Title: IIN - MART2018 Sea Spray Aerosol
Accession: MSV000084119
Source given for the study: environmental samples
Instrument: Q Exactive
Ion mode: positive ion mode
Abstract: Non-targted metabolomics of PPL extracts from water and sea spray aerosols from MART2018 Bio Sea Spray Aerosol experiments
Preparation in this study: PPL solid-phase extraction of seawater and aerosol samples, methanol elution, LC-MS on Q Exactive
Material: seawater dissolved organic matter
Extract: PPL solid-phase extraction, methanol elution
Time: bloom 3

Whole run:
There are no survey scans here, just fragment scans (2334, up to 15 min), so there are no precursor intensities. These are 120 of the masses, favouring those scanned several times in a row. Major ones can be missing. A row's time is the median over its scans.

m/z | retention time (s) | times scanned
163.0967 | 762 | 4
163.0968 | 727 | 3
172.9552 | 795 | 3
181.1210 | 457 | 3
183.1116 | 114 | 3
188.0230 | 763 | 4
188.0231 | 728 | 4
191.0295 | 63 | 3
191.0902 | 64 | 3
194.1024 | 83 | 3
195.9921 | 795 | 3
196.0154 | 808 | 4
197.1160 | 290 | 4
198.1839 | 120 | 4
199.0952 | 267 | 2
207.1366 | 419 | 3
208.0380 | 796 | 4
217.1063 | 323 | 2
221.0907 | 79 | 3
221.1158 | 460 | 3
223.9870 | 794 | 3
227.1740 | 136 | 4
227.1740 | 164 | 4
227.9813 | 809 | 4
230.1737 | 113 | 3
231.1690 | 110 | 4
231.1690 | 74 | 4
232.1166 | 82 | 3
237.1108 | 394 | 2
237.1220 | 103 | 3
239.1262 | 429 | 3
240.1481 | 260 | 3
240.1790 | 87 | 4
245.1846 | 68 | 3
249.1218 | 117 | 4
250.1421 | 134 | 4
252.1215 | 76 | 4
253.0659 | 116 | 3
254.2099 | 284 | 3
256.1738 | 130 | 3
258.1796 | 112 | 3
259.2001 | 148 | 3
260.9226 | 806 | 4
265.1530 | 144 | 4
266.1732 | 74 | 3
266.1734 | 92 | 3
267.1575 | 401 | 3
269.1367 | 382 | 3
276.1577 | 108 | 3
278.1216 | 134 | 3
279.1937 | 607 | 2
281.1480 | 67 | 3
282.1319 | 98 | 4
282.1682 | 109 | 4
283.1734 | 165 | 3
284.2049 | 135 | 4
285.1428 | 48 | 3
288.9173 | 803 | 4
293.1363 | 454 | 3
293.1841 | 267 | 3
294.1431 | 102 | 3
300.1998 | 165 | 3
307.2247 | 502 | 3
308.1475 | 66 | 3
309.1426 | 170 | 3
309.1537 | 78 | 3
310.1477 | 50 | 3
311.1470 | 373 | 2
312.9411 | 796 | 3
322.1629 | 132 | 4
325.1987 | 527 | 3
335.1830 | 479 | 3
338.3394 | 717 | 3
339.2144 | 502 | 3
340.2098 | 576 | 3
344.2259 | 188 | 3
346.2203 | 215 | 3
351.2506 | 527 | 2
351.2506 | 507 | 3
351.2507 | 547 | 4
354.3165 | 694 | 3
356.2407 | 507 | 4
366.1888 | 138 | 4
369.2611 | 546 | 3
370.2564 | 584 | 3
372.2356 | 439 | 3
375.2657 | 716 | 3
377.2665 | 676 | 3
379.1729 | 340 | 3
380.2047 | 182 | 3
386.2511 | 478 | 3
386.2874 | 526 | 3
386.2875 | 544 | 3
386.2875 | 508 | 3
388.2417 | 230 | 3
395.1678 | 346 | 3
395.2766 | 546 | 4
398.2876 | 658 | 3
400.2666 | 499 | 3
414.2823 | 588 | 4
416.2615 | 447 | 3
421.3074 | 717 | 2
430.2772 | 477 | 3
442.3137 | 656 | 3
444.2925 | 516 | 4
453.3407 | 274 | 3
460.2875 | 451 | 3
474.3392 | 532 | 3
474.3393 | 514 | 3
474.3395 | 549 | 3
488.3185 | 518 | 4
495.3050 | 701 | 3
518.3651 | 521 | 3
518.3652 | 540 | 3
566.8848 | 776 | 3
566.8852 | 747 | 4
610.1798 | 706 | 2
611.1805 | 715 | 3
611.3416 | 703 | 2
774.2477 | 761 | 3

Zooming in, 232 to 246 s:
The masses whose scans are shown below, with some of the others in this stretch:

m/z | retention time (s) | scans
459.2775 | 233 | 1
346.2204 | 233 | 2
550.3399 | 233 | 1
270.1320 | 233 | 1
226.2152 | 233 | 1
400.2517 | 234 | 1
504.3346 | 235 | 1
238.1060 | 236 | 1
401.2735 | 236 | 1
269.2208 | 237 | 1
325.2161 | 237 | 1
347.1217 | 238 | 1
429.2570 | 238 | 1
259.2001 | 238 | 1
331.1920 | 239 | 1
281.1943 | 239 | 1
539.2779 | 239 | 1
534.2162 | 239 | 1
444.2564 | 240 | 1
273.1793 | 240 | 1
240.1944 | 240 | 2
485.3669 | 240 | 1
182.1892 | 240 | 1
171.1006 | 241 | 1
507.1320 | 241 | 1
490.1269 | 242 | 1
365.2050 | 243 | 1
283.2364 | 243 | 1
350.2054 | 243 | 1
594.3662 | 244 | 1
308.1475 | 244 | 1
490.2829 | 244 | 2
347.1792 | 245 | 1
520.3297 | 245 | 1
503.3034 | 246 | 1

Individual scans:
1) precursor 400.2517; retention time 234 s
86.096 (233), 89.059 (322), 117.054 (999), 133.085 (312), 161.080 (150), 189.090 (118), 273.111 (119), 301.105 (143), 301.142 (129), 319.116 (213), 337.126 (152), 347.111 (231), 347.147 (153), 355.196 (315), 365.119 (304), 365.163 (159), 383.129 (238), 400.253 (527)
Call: Ion formula C17H38NO9+; adduct and structure open.

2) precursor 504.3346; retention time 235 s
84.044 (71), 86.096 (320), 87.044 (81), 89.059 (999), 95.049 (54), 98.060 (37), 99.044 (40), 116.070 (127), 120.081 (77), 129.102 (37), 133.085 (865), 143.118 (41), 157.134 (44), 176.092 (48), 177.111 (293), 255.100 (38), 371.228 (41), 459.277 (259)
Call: Ion formula C22H50NO11+; adduct and structure open. Likely class: Organooxygen compounds.
Fragment ions: 87.044 C4H7O2+; 89.059 C4H9O2+; 95.049 C6H7O+; 99.044 C5H7O2+; 133.085 C6H13O3+; 177.111 C8H17O4+; 459.277 C20H43O11+

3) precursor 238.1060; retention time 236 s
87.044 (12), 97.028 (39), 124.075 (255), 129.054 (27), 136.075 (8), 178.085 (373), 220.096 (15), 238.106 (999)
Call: Ion formula C12H16NO4+; adduct and structure open.
Fragment ions: 97.028 C5H5O2+; 124.075 C7H10NO+; 129.054 C6H9O3+; 178.085 C10H12NO2+; 220.096 C12H14NO3+; 238.106 C12H16NO4+ precursor

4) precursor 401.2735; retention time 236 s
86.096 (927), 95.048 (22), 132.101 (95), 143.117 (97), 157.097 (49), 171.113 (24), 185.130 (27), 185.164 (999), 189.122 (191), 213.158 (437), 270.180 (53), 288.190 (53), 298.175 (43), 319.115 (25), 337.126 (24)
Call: Ion C19H37N4O5+, likely [M+H]+ of C19H36N4O5; structure open. Likely class: Polypeptides.
Fragment ions: 86.096 C5H12N+; 132.101 C6H14NO2+; 143.117 C7H15N2O+; 157.097 C7H13N2O2+; 185.164 C10H21N2O+; 189.122 C8H17N2O3+; 213.158 C11H21N2O2+; 270.180 C13H24N3O3+; 288.190 C13H26N3O4+; 298.175 C14H24N3O4+

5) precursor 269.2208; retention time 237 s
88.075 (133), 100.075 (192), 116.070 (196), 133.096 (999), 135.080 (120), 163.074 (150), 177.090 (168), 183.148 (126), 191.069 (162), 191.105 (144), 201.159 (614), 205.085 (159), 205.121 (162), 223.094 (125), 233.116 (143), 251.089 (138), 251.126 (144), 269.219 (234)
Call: Tentative formulas, best first: C15H29N2O2+ 0.19. Losses from the precursor: C5H8 to 201.159. Low-mass fragments fit 133.096 C5H13N2O2+, 116.070 C5H10NO2+, 100.075 C5H10NO+, 88.075 C4H10NO+.

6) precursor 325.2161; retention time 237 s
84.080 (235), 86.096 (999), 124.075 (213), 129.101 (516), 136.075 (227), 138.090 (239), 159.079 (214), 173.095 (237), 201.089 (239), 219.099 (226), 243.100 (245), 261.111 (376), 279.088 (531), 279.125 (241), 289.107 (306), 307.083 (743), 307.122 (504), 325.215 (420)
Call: Low-mass fragments fit 124.075 C7H10NO+, 86.096 C5H12N+, 84.080 C5H10N+. Often a marker: 86.096 (leucine or isoleucine immonium), 84.080 (lysine or pipecolate immonium); isomers are possible.

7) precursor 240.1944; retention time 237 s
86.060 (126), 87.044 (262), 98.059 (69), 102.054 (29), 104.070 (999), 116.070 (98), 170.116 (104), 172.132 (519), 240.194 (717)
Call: Ion formula C14H26NO2+; adduct and structure open.
Fragment ions: 86.060 C4H8NO+; 87.044 C4H7O2+; 98.059 C5H8NO+; 104.070 C4H10NO2+; 116.070 C5H10NO2+; 170.116 C9H16NO2+; 172.132 C9H18NO2+; 240.194 C14H26NO2+ precursor

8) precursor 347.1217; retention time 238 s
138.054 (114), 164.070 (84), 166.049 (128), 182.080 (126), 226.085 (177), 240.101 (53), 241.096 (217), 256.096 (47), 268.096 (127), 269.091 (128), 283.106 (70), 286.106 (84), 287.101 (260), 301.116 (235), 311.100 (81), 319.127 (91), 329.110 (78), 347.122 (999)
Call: Ion C17H19N2O6+, likely [M+H]+ of C17H18N2O6; structure open.
Fragment ions: 138.054 C7H8NO2+; 164.070 C9H10NO2+; 166.049 C8H8NO3+; 182.080 C9H12NO3+; 226.085 C14H12NO2+; 240.101 C15H14NO2+; 241.096 C14H13N2O2+; 256.096 C15H14NO3+; 268.096 C16H14NO3+; 269.091 C15H13N2O3+; 283.106 C16H15N2O3+; 286.106 C16H16NO4+; 287.101 C15H15N2O4+; 301.116 C16H17N2O4+; 311.100 C17H15N2O4+; 319.127 C16H19N2O5+; 329.110 C17H17N2O5+; 347.122 C17H19N2O6+ precursor

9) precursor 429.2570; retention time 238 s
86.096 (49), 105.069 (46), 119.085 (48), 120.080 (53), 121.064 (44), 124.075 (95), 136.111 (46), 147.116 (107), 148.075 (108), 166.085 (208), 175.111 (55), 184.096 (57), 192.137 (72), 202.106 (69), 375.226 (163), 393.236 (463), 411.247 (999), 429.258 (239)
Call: Ion C21H37N2O7+, likely [M+H]+ of C21H36N2O7; structure open.
Fragment ions: 86.096 C5H12N+; 105.069 C8H9+; 119.085 C9H11+; 120.080 C8H10N+; 121.064 C8H9O+; 124.075 C7H10NO+; 136.111 C9H14N+; 147.116 C11H15+; 148.075 C9H10NO+; 166.085 C9H12NO2+; 175.111 C12H15O+; 184.096 C9H14NO3+; 192.137 C12H18NO+; 202.106 C9H16NO4+; 375.226 C21H31N2O4+; 393.236 C21H33N2O5+; 411.247 C21H35N2O6+; 429.258 C21H37N2O7+ precursor

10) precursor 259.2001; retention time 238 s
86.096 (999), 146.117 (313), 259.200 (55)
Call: [M+H]+ of C13H26N2O3; a weak lead is Leu-leu-ome, COC(=O)C(CC(C)C)NC(=O)C(N)CC(C)C or something close to it. Likely class: Carboxylic acids and derivatives.
Fragment ions: 86.096 C5H12N+; 146.117 C7H16NO2+; 259.200 C13H27N2O3+ precursor

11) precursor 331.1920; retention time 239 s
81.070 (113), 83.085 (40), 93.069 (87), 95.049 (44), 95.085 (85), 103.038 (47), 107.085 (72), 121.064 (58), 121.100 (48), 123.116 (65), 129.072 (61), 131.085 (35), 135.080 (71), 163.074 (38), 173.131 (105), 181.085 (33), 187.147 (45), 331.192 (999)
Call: Tentative formulas, best first: C17H31O4S+ 0.57. If right, neutral C17H30O4S, [M+H]+. If C17H31O4S+: assigned ions: 187.147 C14H19+, 181.085 C10H13O3+, 173.131 C13H17+, 163.074 C10H11O2+, 135.080 C9H11O+, 131.085 C10H11+, 129.072 C7H13S+, 123.116 C9H15+, 121.100 C9H13+, 121.064 C8H9O+, 107.085 C8H11+, 103.038 C4H7O3+, 95.085 C7H11+, 95.049 C6H7O+, 93.069 C7H9+, 83.085 C6H11+, 81.070 C6H9+.

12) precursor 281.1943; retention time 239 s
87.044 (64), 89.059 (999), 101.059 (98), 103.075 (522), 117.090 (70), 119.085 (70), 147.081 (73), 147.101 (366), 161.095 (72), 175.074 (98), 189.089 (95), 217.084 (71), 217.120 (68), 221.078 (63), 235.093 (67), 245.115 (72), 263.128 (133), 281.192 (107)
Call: Ion C13H29O6+, likely [M+H]+ of C13H28O6; structure open. Likely class: Organooxygen compounds.
Fragment ions: 87.044 C4H7O2+; 89.059 C4H9O2+; 101.059 C5H9O2+; 103.075 C5H11O2+; 117.090 C6H13O2+; 119.085 C9H11+; 147.101 C7H15O3+; 281.192 C13H29O6+ precursor

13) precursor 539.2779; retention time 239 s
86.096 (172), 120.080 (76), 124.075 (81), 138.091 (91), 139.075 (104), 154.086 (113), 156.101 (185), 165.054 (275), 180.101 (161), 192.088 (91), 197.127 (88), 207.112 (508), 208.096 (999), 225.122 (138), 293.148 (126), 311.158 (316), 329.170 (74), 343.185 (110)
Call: Low-mass fragments fit 156.101 C8H14NO2+, 154.086 C8H12NO2+, 139.075 C8H11O2+, 138.091 C8H12NO+, 124.075 C7H10NO+, 120.080 C8H10N+, 86.096 C5H12N+. Often a marker: 86.096 (leucine or isoleucine immonium); isomers are possible.

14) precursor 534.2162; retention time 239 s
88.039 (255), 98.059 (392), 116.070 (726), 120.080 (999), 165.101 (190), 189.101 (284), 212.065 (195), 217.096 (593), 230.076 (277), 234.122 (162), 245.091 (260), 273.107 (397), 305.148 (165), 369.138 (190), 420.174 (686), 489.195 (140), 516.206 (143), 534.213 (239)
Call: Ion C24H32N5O9+, likely [M+H]+ of C24H31N5O9; structure open.
Fragment ions: 88.039 C3H6NO2+; 98.059 C5H8NO+; 116.070 C5H10NO2+; 120.080 C8H10N+; 165.101 C9H13N2O+; 189.101 C11H13N2O+; 212.065 C8H10N3O4+; 217.096 C12H13N2O2+; 230.076 C8H12N3O5+; 234.122 C12H16N3O2+; 245.091 C13H13N2O3+; 273.107 C11H17N2O6+; 305.148 C16H21N2O4+; 369.138 C15H21N4O7+; 420.174 C20H26N3O7+; 489.195 C23H29N4O8+; 516.206 C24H30N5O8+; 534.213 C24H32N5O9+ precursor

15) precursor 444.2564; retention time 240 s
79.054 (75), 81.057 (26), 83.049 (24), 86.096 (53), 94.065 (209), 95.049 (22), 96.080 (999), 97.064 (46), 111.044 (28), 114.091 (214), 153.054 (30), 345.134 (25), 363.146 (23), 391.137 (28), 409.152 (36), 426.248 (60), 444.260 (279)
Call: Ion formula probably C22H38NO8+.
Fragment ions: 79.054 C6H7+; 86.096 C5H12N+; 94.065 C6H8N+; 96.080 C6H10N+; 97.064 C6H9O+; 114.091 C6H12NO+; 444.260 C22H38NO8+ precursor

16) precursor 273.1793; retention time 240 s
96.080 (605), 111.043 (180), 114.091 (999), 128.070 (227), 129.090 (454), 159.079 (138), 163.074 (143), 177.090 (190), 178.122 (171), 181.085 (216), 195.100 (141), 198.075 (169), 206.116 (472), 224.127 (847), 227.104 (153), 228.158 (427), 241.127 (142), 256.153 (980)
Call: Ion C13H25N2O4+, likely [M+H]+ of C13H24N2O4; structure open.
Fragment ions: 96.080 C6H10N+; 111.043 C6H7O2+; 114.091 C6H12NO+; 128.070 C6H10NO2+; 129.090 C7H13O2+; 159.079 C11H11O+; 163.074 C10H11O2+; 177.090 C11H13O2+; 178.122 C11H16NO+; 181.085 C10H13O3+; 195.100 C11H15O3+; 206.116 C12H16NO2+; 224.127 C12H18NO3+; 228.158 C12H22NO3+; 256.153 C13H22NO4+

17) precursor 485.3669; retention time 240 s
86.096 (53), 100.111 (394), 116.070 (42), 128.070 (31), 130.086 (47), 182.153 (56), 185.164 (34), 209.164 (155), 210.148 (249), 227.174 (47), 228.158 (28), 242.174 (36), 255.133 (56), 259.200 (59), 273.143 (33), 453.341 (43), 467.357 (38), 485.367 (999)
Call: Ion C25H49N4O5+, likely [M+H]+ of C25H48N4O5; structure open.
Fragment ions: 86.096 C5H12N+; 100.111 C6H14N+; 116.070 C5H10NO2+; 128.070 C6H10NO2+; 130.086 C6H12NO2+; 182.153 C11H20NO+; 185.164 C10H21N2O+; 209.164 C12H21N2O+; 210.148 C12H20NO2+; 227.174 C12H23N2O2+; 228.158 C12H22NO3+; 242.174 C13H24NO3+; 255.133 C12H19N2O4+; 259.200 C13H27N2O3+; 273.143 C12H21N2O5+; 453.341 C24H45N4O4+; 467.357 C25H47N4O4+; 485.367 C25H49N4O5+ precursor

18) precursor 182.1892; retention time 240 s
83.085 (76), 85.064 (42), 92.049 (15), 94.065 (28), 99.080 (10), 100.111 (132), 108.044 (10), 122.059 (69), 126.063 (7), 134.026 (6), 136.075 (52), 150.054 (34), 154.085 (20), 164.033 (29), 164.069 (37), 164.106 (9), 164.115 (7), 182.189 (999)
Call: Ion formula C12H24N+; adduct and structure open.

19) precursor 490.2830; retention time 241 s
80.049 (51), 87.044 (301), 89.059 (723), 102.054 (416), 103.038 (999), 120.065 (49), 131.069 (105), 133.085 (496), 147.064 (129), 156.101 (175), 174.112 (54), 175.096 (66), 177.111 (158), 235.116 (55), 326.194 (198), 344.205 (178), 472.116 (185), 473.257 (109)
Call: Ion formula probably C20H44NO12+.
Fragment ions: 80.049 C5H6N+; 87.044 C4H7O2+; 89.059 C4H9O2+; 102.054 C4H8NO2+; 103.038 C4H7O3+; 120.065 C4H10NO3+; 131.069 C6H11O3+; 133.085 C6H13O3+; 147.064 C6H11O4+; 156.101 C8H14NO2+; 174.112 C8H16NO3+; 175.096 C8H15O4+; 177.111 C8H17O4+; 235.116 C10H19O6+; 326.194 C17H28NO5+; 344.205 C17H30NO6+; 473.257 C20H41O12+

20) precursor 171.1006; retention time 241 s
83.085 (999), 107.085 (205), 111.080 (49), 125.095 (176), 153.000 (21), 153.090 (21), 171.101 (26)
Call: Ion formula C9H15O3+; adduct and structure open. Likely class: Lactones.
Fragment ions: 83.085 C6H11+; 107.085 C8H11+; 111.080 C7H11O+; 125.095 C8H13O+; 171.101 C9H15O3+ precursor

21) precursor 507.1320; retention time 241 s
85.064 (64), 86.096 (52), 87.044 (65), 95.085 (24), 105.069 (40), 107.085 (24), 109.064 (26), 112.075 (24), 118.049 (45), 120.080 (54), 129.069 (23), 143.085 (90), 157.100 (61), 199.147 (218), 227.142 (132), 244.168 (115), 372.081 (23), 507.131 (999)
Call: Low-mass fragments fit 157.100 C12H13+, 143.085 C11H11+, 129.069 C10H9+, 120.080 C8H10N+, 118.049 C4H8NO3+, 112.075 C6H10NO+, 109.064 C7H9O+, 107.085 C8H11+, 105.069 C8H9+, 95.085 C7H11+, 87.044 C4H7O2+, 86.096 C5H12N+, 85.064 C5H9O+. Often a marker: 120.080 (phenylalanine immonium), 86.096 (leucine or isoleucine immonium); isomers are possible.

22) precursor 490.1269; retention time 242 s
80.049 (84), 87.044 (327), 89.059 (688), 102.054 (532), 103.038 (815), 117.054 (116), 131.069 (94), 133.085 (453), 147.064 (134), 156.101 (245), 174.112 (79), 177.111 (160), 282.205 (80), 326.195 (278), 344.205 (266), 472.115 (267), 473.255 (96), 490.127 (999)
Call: Tentative formulas, best first: C30H20NO6+ 0.48; C22H29KNO7S+ 0.36. Low-mass fragments fit 174.112 C8H16NO3+, 156.101 C8H14NO2+, 147.064 C6H11O4+, 133.085 C6H13O3+, 131.069 C6H11O3+, 117.054 C5H9O3+, 103.038 C4H7O3+, 102.054 C4H8NO2+, 89.059 C4H9O2+, 87.044 C4H7O2+, 80.049 C5H6N+. Often a marker: 133.085 (polyethylene glycol unit), 89.059 (polyethylene glycol unit); isomers are possible.

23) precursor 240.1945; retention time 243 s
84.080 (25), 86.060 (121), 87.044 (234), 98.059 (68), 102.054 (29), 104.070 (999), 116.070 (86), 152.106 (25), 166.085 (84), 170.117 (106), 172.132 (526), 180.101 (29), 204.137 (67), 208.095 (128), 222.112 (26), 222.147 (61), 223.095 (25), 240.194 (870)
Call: Ion C14H26NO2+, likely [M+H]+ of C14H25NO2; structure open.
Fragment ions: 86.060 C4H8NO+; 87.044 C4H7O2+; 98.059 C5H8NO+; 104.070 C4H10NO2+; 116.070 C5H10NO2+; 170.117 C9H16NO2+; 172.132 C9H18NO2+; 240.194 C14H26NO2+ precursor
Structure candidates for C14H25NO2 [M+H]+, most likely first: CC(C)=CCN(CC=C(C)C)CCCC(=O)O (in silico): 11%; something else: 89%

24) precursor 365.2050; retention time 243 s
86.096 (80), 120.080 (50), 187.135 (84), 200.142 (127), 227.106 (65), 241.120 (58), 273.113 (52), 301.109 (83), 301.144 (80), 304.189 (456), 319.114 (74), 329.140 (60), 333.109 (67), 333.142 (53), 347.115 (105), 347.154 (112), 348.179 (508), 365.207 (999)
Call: Likely calcium adduct ion: CaC13H33N4O5+.

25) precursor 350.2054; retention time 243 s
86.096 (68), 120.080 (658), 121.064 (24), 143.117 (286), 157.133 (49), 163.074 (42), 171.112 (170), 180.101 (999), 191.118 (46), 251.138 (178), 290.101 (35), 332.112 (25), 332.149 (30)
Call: Ion C18H28N3O4+, likely [M+H]+ of C18H27N3O4; structure open.
Fragment ions: 86.096 C5H12N+; 120.080 C8H10N+; 143.117 C7H15N2O+; 157.133 C8H17N2O+; 163.074 C10H11O2+; 171.112 C8H15N2O2+; 180.101 C10H14NO2+; 191.118 C11H15N2O+; 251.138 C13H19N2O3+

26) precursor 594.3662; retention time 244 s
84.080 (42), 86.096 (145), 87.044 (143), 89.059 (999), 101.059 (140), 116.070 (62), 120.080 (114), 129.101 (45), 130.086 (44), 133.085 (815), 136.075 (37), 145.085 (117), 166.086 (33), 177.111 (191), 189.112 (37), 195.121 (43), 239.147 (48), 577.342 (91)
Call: Ion C25H56NO14+, likely [M+NH4]+ of C25H52O14; structure open. Likely class: Glycerolipids.
Fragment ions: 87.044 C4H7O2+; 89.059 C4H9O2+; 101.059 C5H9O2+; 133.085 C6H13O3+; 145.085 C7H13O3+; 177.111 C8H17O4+; 195.121 C8H19O5+; 239.147 C10H23O6+
Structure candidates for C25H52O14 [M+NH4]+, most likely first: OCCOCCOCCOCCOCCOCCOCC(O)COCCOCCOCCOCCOCCO (in silico): 7%; OCCOCCOCCOCCOCCOCCOCCOCCOCCOCCOCCOCC(O)CO (in silico): 5%; COC(O)COCCOCCOCCOCCOCCOCCOCCOCCOCCOCCOCCO: 4%; OCCOCCOCCOCCOCCOCCOCCOCC(O)COCCOCCOCCOCCO (in silico): 3%; something else: 81%

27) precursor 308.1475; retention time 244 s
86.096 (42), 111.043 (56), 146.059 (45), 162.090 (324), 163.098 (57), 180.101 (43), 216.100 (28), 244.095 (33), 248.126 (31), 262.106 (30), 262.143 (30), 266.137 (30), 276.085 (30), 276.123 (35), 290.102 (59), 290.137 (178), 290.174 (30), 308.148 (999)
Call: Ion formula C16H22NO5+; adduct and structure open.
Fragment ions: 86.096 C5H12N+; 111.043 C6H7O2+; 146.059 C9H8NO+; 162.090 C10H12NO+; 163.098 C10H13NO+•; 180.101 C10H14NO2+; 216.100 C13H14NO2+; 244.095 C14H14NO3+; 248.126 C14H18NO3+; 262.106 C14H16NO4+; 266.137 C14H20NO4+; 290.137 C16H20NO4+; 308.148 C16H22NO5+ precursor

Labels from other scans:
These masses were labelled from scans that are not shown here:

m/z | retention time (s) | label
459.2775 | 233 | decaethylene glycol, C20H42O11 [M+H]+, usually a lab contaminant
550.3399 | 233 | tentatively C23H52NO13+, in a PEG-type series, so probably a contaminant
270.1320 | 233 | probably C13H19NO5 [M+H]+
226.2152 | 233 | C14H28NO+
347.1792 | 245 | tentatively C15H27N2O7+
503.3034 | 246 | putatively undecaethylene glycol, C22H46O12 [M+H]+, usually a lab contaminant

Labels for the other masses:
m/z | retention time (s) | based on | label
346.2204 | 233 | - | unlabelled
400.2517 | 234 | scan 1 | probably C17H38NO9+
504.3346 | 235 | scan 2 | C22H50NO11+, in a PEG-type series, so probably a contaminant
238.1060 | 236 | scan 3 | C12H16NO4+
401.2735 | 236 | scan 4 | probably C19H36N4O5 [M+H]+
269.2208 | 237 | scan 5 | unlabelled
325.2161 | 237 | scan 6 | unlabelled
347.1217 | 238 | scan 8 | probably C17H18N2O6 [M+H]+
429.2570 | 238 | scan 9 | probably C21H36N2O7 [M+H]+
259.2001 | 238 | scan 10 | tentatively Leu-leu-ome or an isomer, C13H26N2O3 [M+H]+
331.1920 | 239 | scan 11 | unlabelled
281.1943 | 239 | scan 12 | probably C13H28O6 [M+H]+
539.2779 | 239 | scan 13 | unlabelled
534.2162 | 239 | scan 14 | probably C24H31N5O9 [M+H]+
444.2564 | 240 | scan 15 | tentatively C22H38NO8+
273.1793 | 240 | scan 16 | probably C13H24N2O4 [M+H]+
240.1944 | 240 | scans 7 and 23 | probably C14H25NO2 [M+H]+
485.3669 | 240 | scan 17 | probably C25H48N4O5 [M+H]+
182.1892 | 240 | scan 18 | probably C12H24N+
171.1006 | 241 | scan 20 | C9H15O3+
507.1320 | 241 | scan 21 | unlabelled
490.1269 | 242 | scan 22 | unlabelled
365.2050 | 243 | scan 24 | probably a calcium adduct ion
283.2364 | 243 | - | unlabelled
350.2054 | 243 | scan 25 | probably C18H27N3O4 [M+H]+
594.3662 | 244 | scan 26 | probably C25H52O14 [M+NH4]+, in a PEG-type series, so probably a contaminant
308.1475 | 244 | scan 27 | C16H22NO5+
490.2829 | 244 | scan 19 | tentatively C20H44NO12+
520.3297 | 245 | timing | probably [M+NH4]+ of the molecule that gives 503.3034 (putatively undecaethylene glycol), usually a lab contaminant

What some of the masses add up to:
- At 246 s, 2 masses probably come from one molecule, putatively undecaethylene glycol (C22H46O12), usually a lab contaminant: 503.3034 [M+H]+ and 520.3297 [M+NH4]+.